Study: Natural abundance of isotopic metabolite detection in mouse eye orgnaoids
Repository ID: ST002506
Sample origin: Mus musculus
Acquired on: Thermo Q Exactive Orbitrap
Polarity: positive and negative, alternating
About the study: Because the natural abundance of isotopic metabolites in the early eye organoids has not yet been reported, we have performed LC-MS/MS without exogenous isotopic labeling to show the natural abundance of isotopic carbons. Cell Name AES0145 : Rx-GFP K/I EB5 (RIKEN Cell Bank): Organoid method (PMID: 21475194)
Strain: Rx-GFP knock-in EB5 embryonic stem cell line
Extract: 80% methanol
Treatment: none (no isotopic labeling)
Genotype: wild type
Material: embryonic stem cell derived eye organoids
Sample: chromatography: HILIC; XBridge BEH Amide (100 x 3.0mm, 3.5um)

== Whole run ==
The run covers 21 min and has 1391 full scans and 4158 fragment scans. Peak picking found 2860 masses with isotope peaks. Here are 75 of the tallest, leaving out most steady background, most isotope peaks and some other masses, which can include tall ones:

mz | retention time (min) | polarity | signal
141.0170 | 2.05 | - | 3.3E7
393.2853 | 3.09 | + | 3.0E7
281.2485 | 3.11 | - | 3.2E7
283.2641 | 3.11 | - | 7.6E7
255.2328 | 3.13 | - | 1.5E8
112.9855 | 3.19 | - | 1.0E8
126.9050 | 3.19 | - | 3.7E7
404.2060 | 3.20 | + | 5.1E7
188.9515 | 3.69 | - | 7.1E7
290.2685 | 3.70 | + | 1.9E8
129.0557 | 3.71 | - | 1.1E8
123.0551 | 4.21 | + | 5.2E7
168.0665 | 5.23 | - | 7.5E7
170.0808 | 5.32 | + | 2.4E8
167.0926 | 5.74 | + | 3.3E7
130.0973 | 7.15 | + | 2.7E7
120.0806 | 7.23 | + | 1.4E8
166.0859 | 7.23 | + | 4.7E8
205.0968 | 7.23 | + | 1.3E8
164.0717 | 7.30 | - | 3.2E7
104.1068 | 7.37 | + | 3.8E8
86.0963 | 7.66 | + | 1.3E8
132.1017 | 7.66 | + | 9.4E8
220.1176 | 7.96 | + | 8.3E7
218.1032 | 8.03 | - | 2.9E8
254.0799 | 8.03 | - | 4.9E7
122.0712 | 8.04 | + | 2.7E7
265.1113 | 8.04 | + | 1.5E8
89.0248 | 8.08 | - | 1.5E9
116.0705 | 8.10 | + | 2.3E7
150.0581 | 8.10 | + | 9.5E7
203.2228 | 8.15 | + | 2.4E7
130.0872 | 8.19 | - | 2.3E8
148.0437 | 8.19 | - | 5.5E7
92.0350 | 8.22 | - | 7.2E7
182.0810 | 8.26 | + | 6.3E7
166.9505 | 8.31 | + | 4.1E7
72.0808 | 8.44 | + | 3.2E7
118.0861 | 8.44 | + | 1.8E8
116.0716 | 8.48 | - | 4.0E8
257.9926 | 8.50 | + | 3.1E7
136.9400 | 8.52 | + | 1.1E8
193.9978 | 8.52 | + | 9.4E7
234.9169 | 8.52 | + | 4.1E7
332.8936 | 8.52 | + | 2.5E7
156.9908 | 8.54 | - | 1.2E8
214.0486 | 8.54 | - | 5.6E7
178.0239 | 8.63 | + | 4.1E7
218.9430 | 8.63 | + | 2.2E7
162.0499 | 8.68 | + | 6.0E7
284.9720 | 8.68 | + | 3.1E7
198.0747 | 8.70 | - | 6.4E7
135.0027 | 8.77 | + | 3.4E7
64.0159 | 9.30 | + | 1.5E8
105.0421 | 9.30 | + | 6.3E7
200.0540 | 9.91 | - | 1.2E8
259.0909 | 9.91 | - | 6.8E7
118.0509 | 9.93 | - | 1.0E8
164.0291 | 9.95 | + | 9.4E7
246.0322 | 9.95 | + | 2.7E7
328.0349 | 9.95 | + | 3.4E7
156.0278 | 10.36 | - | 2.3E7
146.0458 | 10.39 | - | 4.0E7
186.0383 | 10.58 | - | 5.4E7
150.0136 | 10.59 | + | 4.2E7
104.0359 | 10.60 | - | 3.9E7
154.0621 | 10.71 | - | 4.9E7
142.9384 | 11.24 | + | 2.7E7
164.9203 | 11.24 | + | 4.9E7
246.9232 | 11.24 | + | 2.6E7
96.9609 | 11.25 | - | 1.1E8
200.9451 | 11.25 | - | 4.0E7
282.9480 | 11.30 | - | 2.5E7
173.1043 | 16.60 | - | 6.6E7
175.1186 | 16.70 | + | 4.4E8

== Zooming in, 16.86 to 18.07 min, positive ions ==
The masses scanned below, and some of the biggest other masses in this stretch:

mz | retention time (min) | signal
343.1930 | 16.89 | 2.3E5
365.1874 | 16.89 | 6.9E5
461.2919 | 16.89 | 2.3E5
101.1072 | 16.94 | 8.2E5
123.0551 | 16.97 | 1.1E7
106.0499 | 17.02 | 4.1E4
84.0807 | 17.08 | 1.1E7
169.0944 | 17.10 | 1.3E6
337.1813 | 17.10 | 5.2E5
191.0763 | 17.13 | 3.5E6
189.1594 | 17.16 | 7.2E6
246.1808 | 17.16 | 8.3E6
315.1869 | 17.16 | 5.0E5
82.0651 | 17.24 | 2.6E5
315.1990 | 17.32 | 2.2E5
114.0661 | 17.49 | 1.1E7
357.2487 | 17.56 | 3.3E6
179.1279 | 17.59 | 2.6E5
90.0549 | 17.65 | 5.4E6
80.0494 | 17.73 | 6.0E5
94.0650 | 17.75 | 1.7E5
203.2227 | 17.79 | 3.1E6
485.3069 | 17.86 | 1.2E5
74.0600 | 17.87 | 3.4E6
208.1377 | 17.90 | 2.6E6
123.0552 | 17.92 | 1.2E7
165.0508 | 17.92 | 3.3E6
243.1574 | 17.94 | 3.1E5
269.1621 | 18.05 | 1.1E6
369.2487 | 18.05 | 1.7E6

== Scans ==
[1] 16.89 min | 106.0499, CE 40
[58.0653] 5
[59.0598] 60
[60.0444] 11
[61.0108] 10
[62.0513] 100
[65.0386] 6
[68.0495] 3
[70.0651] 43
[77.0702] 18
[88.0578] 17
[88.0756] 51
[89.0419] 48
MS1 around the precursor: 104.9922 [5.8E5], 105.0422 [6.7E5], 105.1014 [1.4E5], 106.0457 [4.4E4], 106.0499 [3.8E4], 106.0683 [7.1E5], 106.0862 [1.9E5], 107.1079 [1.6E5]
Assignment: Composition C3H8NO3+; not identified further. Some main peaks are unassigned, so the spectrum may be mixed. The spectrum may be mixed.

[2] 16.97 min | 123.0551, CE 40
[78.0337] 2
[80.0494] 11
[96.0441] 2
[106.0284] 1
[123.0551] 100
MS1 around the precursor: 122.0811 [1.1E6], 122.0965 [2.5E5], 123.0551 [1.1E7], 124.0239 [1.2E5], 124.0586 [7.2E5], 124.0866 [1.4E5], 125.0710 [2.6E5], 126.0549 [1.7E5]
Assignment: Tentatively Nicotinamide, NC(=O)c1cccnc1 (C6H6N2O, [M+H]+). (p = 0.62). Likely class: Pyridines and derivatives.
Peak formulas, by exact mass: 123.0551: precursor; 106.0284: C6H4NO+; 96.0441: C5H6NO+; 80.0494: C5H6N+; 78.0337: C5H4N+
Possible structures for C6H6N2O [M+H]+ (probability): 62% Nicotinamide, NC(=O)c1cccnc1; 38% none of these

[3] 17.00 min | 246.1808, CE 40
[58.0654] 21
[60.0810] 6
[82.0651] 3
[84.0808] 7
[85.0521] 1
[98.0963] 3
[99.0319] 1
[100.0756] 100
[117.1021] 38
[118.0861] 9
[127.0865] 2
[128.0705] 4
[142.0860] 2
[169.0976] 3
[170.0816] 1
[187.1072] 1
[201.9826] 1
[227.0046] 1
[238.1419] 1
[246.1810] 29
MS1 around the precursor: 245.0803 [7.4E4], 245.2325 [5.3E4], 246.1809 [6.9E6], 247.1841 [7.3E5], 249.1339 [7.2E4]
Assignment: Ion C11H24N3O3+, likely [M]+ of C11H24N3O3; structure open. (p = 0.71). Likely class: Carboxylic acids and derivatives.
Peak formulas, by exact mass: 246.1810: precursor; 118.0861: C5H12NO2+; 117.1021: C5H13N2O+; 100.0756: C5H10NO+; 84.0808: C5H10N+; 60.0810: C3H10N+; 58.0654: C3H8N+
Possible structures for C11H24N3O3 [M]+ (probability): 22% C[N+](C)(C)CC(=O)NCCCCC(N)C(=O)O; 12% C[N+](C)(C)CC(=O)NC(CCCCN)C(=O)O (in silico); 66% none of these

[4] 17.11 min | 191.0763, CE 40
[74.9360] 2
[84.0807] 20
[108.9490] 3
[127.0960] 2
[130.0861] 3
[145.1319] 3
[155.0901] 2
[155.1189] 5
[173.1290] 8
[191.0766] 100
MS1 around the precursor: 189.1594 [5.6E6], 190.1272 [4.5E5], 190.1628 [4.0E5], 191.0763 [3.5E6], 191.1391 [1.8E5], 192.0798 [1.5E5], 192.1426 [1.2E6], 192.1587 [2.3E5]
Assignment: Not annotated.

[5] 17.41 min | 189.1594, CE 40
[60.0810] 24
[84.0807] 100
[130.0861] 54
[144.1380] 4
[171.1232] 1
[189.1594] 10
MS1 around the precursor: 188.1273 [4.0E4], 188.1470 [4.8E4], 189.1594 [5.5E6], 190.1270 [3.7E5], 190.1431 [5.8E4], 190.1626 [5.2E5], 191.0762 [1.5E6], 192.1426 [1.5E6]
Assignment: Composition C9H21N2O2+; not identified further. (p = 1.00).
Peak formulas, by exact mass: 189.1594: precursor; 130.0861: C6H12NO2+; 84.0807: C5H10N+; 60.0810: C3H10N+

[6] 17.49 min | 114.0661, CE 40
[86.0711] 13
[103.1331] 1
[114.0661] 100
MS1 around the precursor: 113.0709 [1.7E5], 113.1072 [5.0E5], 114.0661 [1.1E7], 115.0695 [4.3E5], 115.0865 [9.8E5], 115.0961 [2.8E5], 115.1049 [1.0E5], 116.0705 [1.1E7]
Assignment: Ion C4H8N3O+, likely [M+H]+ of C4H7N3O; structure open. This scan alone may not settle the call. (p = 0.82).
Peak formulas, by exact mass: 114.0661: precursor; 86.0711: C3H8N3+
Possible structures for C4H7N3O [M+H]+ (probability): 17% Creatinine, Cn1cc(O)nc1N; 83% none of these

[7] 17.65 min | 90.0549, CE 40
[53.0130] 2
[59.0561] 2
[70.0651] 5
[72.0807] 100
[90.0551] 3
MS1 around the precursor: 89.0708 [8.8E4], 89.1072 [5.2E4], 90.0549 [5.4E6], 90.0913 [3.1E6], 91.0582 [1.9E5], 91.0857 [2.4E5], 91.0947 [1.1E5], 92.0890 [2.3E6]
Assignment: Composition C3H8NO2+; not identified further. Some main peaks are unassigned, so the spectrum may be mixed.

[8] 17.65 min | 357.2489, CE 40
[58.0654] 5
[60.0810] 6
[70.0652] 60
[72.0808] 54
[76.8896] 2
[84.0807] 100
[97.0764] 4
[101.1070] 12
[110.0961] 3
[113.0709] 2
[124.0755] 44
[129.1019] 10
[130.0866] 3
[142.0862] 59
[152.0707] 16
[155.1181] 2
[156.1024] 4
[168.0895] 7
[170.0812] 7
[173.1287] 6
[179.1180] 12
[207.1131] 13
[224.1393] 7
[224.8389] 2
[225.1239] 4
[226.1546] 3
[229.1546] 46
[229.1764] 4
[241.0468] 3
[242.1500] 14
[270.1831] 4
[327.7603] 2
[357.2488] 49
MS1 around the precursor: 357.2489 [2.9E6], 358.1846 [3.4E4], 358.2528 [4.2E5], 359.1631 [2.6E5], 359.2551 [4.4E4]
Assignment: Best ion formula, uncertain: C17H33N4O4+. This spectrum alone may not be enough to confirm it. (p = 0.80).
Peak formulas, by exact mass: 357.2488: precursor; 242.1500: C11H20N3O3+; 229.1546: C11H21N2O3+; 224.1393: C11H18N3O2+; 179.1180: C10H15N2O+; 173.1287: C8H17N2O2+; 170.0812: C8H12NO3+; 152.0707: C8H10NO2+; 142.0862: C7H12NO2+; 129.1019: C6H13N2O+; 124.0755: C7H10NO+; 101.1070: C5H13N2+; 97.0764: C5H9N2+; 84.0807: C5H10N+; 72.0808: C4H10N+; 70.0652: C4H8N+; 60.0810: C3H10N+; 58.0654: C3H8N+

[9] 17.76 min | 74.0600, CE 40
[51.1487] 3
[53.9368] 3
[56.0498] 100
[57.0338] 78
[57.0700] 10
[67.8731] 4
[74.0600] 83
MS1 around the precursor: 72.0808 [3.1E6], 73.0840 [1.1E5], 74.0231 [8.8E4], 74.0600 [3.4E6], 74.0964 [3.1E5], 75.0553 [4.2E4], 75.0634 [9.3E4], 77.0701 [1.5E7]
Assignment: Ion C3H8NO+, likely [M+H]+ of C3H7NO; structure open. (p = 0.91).
Peak formulas, by exact mass: 74.0600: precursor; 57.0338: C3H5O+; 56.0498: C3H6N+
Possible structures for C3H7NO [M+H]+ (probability): 41% Aminoacetone, CC(=O)CN; 59% none of these

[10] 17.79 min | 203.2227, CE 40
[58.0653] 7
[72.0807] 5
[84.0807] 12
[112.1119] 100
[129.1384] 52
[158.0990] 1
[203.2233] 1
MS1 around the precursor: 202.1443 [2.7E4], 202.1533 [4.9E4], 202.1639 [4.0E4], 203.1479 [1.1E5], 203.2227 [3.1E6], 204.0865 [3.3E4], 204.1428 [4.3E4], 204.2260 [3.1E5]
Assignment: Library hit: Spermine; C10H26N4; [M+H]+; NCCCNCCCCNCCCN. No standard was run, so an isomer is possible. Belongs to Organic nitrogen compounds > Organonitrogen compounds.
Peak formulas, by exact mass: 203.2233: precursor; 129.1384: C7H17N2+ from *CCCCNCCCN; 84.0807: C5H10N+; 72.0807: C4H10N+; 58.0653: C3H8N+

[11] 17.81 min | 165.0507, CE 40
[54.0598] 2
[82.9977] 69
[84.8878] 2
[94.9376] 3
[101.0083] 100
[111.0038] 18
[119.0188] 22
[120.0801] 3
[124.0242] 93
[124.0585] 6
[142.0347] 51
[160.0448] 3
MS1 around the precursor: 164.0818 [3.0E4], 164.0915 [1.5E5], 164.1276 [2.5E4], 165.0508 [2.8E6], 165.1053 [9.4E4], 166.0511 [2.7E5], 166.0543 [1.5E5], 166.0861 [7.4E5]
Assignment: Reads as magnesium adduct ion (MgC6H9N2O2+). (p = 0.87)

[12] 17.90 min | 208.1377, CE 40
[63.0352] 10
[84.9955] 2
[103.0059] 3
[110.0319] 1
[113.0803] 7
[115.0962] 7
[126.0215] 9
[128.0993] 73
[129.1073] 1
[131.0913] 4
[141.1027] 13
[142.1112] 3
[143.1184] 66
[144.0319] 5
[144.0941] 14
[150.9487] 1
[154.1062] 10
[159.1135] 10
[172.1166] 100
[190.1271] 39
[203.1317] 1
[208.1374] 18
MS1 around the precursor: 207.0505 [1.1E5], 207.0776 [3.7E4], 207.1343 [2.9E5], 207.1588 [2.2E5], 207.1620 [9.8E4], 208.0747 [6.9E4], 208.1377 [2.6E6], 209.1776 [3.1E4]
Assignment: Precursor loses H2O to 190.1271, 2 H2O to 172.1166.

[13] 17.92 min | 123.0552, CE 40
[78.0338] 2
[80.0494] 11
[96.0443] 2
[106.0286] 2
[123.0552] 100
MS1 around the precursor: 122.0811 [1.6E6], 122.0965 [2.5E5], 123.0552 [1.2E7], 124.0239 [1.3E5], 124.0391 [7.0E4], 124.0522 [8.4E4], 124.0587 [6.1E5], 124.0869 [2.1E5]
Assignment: Tentatively Nicotinamide, NC(=O)c1cccnc1 (C6H6N2O, [M+H]+). (p = 0.62). Likely class: Pyridines and derivatives.
Peak formulas, by exact mass: 123.0552: precursor; 106.0286: C6H4NO+; 96.0443: C5H6NO+; 80.0494: C5H6N+; 78.0338: C5H4N+
Possible structures for C6H6N2O [M+H]+ (probability): 62% Nicotinamide, NC(=O)c1cccnc1; 38% none of these

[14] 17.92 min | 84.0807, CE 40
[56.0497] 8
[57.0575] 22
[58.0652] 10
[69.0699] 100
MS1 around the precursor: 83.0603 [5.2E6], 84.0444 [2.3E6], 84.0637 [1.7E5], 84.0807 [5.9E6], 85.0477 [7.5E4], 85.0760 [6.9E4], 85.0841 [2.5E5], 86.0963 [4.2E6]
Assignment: This mass peaks at the same time as that of scan 5, which has this ion among its fragments, so it may be a piece broken off in the ion source. Without that clue: Composition C5H10N+; not identified further.

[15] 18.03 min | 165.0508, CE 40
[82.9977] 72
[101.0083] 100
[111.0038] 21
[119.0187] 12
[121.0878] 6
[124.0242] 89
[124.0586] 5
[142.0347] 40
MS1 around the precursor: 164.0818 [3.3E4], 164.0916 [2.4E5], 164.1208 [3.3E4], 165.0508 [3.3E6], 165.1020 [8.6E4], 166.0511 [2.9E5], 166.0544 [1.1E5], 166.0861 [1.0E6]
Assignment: Reads as magnesium adduct ion (MgC6H9N2O2+). (p = 0.87)

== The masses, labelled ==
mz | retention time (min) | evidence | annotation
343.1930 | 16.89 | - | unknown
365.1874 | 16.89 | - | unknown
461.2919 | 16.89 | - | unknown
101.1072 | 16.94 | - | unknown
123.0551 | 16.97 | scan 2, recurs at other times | tentatively Nicotinamide, C6H6N2O [M+H]+ (perhaps background, or a peak's tail)
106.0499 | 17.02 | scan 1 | probably C3H8NO3+ (the spectrum may be mixed)
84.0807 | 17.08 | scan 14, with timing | C5H10N+, probably an in-source fragment of the molecule that gives 189.1594 (C9H21N2O2+)
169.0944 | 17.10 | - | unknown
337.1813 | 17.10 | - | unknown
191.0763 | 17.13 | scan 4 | unknown
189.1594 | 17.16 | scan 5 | C9H21N2O2+
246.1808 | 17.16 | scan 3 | probably C11H24N3O3 [M]+
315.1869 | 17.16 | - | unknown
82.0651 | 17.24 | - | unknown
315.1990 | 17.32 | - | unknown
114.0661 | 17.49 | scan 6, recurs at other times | probably C4H7N3O [M+H]+ (perhaps background, or a peak's tail)
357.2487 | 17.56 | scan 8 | tentatively C17H33N4O4+
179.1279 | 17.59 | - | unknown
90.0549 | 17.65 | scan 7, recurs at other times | probably C3H8NO2+ (the spectrum may be mixed) (perhaps background, or a peak's tail)
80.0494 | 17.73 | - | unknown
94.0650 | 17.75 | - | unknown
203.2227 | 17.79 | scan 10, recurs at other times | putatively Spermine, C10H26N4 [M+H]+ (perhaps background, or a peak's tail)
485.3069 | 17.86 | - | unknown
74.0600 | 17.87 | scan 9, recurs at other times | probably C3H7NO [M+H]+ (perhaps background, or a peak's tail)
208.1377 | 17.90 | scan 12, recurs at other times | unknown (perhaps background, or a peak's tail)
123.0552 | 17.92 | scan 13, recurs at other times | tentatively Nicotinamide, C6H6N2O [M+H]+ (perhaps background, or a peak's tail)
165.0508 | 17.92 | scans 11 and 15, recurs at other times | probably a magnesium adduct ion (perhaps background, or a peak's tail)
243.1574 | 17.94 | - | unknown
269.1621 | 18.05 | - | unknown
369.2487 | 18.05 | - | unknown